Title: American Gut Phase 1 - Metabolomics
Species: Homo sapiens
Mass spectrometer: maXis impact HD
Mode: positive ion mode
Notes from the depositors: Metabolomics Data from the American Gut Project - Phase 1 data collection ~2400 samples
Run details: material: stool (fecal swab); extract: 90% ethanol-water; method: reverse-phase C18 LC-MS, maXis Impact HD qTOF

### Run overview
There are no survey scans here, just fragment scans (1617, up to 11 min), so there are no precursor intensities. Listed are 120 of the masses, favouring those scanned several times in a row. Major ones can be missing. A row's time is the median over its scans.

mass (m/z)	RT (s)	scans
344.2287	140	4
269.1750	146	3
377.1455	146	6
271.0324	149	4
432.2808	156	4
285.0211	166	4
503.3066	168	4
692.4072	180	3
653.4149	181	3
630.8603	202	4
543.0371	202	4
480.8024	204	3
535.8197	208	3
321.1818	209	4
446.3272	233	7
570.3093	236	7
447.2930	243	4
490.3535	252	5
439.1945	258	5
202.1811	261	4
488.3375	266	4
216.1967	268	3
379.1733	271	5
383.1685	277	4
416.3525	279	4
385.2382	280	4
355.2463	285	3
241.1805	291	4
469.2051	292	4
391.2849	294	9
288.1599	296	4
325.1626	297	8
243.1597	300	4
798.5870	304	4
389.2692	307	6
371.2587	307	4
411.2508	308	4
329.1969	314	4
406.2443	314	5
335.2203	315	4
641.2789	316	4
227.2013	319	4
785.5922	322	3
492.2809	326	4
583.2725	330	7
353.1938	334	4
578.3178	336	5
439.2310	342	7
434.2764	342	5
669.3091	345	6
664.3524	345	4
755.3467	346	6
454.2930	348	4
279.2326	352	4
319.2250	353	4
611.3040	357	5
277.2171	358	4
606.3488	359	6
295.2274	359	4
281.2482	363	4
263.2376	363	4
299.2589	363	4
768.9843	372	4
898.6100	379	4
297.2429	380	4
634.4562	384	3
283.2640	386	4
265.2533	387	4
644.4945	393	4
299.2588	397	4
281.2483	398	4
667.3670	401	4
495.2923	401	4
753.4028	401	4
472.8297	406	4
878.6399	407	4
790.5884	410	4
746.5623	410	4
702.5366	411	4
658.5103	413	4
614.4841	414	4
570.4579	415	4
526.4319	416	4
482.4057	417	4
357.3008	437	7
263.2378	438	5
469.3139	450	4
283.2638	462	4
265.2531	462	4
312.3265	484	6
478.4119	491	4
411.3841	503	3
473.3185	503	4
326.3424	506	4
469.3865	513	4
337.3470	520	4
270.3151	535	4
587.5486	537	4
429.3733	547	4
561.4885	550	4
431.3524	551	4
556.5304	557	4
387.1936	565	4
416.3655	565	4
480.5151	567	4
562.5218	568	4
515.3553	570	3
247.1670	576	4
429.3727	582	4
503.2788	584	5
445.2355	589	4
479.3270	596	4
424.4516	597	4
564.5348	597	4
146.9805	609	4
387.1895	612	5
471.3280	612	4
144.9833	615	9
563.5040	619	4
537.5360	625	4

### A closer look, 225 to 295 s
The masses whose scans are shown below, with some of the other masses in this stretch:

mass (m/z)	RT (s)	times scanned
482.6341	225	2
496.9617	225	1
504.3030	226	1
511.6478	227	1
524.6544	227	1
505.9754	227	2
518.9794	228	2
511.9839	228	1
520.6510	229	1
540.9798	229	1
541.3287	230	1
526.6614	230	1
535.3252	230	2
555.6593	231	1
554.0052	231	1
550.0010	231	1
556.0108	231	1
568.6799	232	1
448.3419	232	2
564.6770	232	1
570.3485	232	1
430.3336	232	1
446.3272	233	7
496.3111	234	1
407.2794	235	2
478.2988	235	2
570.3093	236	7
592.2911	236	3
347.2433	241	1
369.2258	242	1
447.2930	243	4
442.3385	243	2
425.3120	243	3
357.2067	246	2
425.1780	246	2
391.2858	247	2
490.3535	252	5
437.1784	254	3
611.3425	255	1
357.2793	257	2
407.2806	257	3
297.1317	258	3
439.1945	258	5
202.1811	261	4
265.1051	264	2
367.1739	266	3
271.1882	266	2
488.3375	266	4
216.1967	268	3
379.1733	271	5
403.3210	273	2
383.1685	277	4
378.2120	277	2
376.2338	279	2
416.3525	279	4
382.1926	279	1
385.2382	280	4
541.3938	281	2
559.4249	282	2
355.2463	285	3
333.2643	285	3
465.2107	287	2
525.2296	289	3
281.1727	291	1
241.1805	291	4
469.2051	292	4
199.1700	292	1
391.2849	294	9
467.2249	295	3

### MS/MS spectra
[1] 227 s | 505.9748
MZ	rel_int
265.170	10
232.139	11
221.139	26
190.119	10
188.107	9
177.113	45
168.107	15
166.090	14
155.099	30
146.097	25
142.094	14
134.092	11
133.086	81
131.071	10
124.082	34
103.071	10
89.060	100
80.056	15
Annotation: Low-mass fragments fit 146.097 C10H12N+, 89.060 C4H9O2+.

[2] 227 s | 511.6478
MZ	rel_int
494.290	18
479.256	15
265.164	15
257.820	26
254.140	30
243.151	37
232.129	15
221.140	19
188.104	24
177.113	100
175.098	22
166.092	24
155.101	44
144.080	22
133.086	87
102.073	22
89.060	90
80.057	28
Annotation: Low-mass fragments fit 89.060 C4H9O2+.

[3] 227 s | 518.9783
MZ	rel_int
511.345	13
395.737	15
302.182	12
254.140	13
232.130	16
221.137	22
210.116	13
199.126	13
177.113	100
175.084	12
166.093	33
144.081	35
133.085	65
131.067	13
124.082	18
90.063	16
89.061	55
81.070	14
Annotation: Low-mass fragments fit 144.081 C10H10N+, 81.070 C6H9+.

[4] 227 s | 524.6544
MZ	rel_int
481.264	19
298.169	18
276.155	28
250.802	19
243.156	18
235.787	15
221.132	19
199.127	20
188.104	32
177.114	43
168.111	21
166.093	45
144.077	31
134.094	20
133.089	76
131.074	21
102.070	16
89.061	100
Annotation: Low-mass fragments fit 144.077 C5H10N3O2+, 89.061 C4H9O2+.

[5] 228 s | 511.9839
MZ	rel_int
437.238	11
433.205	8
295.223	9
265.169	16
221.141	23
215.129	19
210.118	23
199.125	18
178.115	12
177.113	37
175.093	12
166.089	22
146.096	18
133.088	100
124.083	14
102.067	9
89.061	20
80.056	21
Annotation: Low-mass fragments fit 102.067 C3H8N3O+.

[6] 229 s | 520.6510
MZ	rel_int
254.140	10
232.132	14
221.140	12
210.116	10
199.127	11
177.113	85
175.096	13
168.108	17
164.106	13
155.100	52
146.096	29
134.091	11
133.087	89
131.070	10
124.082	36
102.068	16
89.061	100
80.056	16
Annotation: Low-mass fragments fit 133.087 C6H13O3+, 89.061 C4H9O2+.

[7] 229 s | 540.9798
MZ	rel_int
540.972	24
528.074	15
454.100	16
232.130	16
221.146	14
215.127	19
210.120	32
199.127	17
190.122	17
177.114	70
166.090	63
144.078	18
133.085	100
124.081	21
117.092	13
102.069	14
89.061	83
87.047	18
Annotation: Low-mass fragments fit 117.092 C6H13O2+, 89.061 C4H9O2+.

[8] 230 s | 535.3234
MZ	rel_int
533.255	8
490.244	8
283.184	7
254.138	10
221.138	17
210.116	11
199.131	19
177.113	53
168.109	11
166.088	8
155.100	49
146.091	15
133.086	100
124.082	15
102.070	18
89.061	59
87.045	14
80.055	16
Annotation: Low-mass fragments fit 166.088 C9H12NO2+, 89.061 C4H9O2+, 87.045 C4H7O2+.

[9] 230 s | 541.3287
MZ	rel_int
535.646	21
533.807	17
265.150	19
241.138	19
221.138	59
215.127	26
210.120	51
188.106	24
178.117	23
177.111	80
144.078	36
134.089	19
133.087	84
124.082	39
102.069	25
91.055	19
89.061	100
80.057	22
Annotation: Low-mass fragments fit 91.055 C7H7+.

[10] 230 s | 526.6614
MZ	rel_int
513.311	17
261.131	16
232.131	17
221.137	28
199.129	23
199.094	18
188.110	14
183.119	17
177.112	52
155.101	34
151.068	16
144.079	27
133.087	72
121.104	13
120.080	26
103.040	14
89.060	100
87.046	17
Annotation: Low-mass fragments fit 133.087 C6H13O3+, 103.040 C4H7O3+, 89.060 C4H9O2+.

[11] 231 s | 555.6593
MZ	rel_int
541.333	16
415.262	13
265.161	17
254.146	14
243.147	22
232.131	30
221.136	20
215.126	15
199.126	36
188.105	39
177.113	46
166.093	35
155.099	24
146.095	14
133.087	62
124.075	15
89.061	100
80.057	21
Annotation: Low-mass fragments fit 133.087 C6H13O3+, 89.061 C4H9O2+.

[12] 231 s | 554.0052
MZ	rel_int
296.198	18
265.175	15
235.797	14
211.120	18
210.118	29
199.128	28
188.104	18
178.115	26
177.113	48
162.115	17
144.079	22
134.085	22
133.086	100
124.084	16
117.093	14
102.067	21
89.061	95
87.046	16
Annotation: Low-mass fragments fit 102.067 C3H8N3O+, 89.061 C4H9O2+.

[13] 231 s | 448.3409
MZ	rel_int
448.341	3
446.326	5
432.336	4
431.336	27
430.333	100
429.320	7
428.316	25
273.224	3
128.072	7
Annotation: Best ion formula, uncertain: C27H46NO4+. A better scan would help confirm this.
Fragment ions: 128.072 C6H10NO2+; 430.333 C27H44NO3+ (H2O lost); 448.341 C27H46NO4+ (precursor)

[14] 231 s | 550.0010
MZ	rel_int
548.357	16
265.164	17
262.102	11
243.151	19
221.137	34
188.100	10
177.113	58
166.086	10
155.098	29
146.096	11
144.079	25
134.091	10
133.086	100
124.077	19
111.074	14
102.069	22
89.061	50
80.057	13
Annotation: Low-mass fragments fit 124.077 C7H10NO+, 89.061 C4H9O2+.

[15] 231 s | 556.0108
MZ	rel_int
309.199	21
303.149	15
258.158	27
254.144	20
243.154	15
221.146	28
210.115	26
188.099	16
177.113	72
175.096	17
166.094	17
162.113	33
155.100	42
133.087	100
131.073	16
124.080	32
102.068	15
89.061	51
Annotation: Low-mass fragments fit 133.087 C6H13O3+, 89.061 C4H9O2+.

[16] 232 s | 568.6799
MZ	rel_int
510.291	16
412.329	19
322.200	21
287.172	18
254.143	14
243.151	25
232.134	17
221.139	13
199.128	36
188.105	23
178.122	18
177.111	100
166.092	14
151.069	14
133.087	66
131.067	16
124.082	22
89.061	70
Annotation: Low-mass fragments fit 133.087 C6H13O3+, 89.061 C4H9O2+.

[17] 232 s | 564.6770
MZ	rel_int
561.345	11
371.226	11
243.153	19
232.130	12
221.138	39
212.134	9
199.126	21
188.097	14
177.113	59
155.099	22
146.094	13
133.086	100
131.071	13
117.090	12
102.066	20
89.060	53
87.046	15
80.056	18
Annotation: Low-mass fragments fit 131.071 C6H11O3+, 102.066 C3H8N3O+, 89.060 C4H9O2+.

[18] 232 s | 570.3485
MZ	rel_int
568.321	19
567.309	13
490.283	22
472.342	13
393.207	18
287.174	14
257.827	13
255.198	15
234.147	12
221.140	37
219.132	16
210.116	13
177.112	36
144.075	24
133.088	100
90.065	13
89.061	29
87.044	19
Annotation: Low-mass fragments fit 133.088 C6H13O3+, 89.061 C4H9O2+, 87.044 C4H7O2+.

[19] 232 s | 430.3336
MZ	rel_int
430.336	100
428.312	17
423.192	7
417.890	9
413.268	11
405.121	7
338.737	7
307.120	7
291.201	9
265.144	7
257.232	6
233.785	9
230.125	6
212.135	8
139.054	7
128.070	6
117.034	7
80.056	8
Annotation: Best ion formula, uncertain: C27H44NO3+. A better scan would help confirm this.

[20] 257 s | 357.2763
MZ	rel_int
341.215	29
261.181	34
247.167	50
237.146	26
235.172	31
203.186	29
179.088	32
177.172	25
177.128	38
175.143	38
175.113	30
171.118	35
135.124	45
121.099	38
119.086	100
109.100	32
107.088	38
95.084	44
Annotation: Low-mass fragments fit 119.086 C9H11+.

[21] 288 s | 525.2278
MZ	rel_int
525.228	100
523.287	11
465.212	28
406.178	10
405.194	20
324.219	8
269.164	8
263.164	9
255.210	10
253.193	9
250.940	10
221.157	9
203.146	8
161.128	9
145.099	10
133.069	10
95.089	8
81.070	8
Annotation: Low-mass fragments fit 81.070 C6H9+.

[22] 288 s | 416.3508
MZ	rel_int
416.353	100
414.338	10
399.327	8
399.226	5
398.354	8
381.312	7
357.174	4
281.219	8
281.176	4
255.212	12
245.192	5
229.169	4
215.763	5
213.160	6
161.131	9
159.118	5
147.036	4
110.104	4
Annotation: Composition C27H46NO2+; not identified further. A better scan would help confirm this.

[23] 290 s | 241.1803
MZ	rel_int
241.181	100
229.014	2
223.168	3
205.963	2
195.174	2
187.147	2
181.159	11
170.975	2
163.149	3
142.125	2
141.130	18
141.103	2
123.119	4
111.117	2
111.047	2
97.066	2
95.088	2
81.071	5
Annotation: Composition C14H25O3+; not identified further. A better scan would help confirm this.

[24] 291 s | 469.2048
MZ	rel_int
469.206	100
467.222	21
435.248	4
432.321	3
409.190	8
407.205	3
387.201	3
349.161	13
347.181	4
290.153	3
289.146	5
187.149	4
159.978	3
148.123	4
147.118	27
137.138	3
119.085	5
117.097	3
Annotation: Best ion formula, uncertain: C21H34NaO10+.

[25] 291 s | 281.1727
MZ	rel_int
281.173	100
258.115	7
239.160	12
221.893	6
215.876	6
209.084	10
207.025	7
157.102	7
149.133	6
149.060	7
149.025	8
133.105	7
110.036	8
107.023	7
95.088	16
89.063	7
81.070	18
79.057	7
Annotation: Best ion formula, uncertain: C14H26NaO4+. A better scan would help confirm this.

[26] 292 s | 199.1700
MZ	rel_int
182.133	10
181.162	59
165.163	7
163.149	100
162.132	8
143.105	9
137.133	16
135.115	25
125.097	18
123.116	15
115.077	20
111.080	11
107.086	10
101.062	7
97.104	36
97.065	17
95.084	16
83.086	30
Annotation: Composition C12H23O2+; not identified further. A better scan would help confirm this.

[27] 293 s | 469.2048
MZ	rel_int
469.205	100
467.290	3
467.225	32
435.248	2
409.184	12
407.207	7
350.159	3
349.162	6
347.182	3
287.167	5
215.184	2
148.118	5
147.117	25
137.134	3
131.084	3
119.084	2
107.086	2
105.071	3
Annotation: Best ion formula, uncertain: C21H34NaO10+. A better scan would help confirm this.
Fragment ions: 105.071 C8H9+; 107.086 C8H11+; 137.134 C10H17+; 147.117 C11H15+; 287.167 C18H23O3+; 407.207 C20H32NaO7+ (CH2O3 lost); 409.184 C19H30NaO8+ (C2H4O2 lost); 469.205 C21H34NaO10+ (precursor)

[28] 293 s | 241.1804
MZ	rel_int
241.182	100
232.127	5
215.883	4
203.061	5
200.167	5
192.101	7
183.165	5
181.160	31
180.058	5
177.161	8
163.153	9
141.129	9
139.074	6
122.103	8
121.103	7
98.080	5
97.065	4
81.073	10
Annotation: Composition C14H25O3+; not identified further.

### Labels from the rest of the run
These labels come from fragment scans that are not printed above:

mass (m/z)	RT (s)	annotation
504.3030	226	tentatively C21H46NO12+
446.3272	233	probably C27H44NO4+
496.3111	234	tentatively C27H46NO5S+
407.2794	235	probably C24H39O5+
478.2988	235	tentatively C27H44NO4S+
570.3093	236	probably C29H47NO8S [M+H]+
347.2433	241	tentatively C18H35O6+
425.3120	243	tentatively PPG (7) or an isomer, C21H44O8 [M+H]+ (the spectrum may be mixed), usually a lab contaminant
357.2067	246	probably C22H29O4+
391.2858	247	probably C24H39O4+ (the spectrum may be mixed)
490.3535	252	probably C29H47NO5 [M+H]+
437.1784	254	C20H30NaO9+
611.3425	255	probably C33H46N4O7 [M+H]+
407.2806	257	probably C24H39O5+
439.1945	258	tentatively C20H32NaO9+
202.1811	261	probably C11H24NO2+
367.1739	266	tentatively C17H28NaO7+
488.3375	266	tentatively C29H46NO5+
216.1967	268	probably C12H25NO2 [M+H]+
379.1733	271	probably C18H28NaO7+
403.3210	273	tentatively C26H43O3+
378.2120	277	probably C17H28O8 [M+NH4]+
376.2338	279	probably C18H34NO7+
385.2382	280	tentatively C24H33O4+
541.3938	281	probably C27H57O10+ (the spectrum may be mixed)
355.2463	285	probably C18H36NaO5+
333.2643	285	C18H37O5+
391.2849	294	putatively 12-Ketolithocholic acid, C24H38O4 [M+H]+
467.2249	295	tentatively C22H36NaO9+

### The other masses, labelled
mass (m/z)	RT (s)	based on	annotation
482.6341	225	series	probably an ethoxylated polymer, one of a series 44.026 Da apart in neutral mass
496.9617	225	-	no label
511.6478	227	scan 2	no label
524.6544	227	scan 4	no label
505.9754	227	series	probably an ethoxylated polymer, one of a series 44.026 Da apart in neutral mass
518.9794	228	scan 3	no label
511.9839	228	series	probably an ethoxylated polymer, one of a series 44.026 Da apart in neutral mass
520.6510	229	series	probably an ethoxylated polymer, one of a series 44.026 Da apart in neutral mass
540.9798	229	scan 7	no label
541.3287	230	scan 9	no label
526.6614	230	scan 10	no label
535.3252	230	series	probably an ethoxylated polymer, one of a series 44.026 Da apart in neutral mass
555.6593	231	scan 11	no label
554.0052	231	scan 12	no label
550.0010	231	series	probably an ethoxylated polymer, one of a series 44.026 Da apart in neutral mass
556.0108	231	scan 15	no label
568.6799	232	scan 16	no label
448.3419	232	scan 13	tentatively C27H46NO4+
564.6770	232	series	probably an ethoxylated polymer, one of a series 44.026 Da apart in neutral mass
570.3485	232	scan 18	no label
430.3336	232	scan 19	tentatively C27H44NO3+
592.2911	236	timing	probably [M+Na]+ of the molecule that gives 570.3093 (C29H47NO8S)
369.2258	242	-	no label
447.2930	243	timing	probably [M+Na]+ of the molecule that gives 425.3120 (tentatively PPG (7) or an isomer), usually a lab contaminant
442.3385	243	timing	probably [M+NH4]+ of the molecule that gives 425.3120 (tentatively PPG (7) or an isomer), usually a lab contaminant
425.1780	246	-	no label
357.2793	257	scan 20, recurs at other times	no label (perhaps background, or a peak's tail)
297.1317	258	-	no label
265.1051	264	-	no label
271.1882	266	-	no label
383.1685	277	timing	probably [M+Na]+ of the molecule that gives 378.2120 (C17H28O8)
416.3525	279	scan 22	probably C27H46NO2+
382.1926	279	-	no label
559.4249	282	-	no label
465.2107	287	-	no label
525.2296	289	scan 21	no label
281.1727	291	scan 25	tentatively C14H26NaO4+
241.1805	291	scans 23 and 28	probably C14H25O3+
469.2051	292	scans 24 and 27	tentatively C21H34NaO10+
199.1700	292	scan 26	probably C12H23O2+

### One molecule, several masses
- At 236 s, 2 masses probably come from one molecule, C29H47NO8S: 570.3093 [M+H]+ and 592.2911 [M+Na]+.
- At 243 s, 3 masses probably come from one molecule, tentatively PPG (7) or an isomer (C21H44O8), usually a lab contaminant: 425.3120 [M+H]+, 447.2930 [M+Na]+ and 442.3385 [M+NH4]+.
- At 277 s, 2 masses probably come from one molecule, C17H28O8: 378.2120 [M+NH4]+ and 383.1685 [M+Na]+.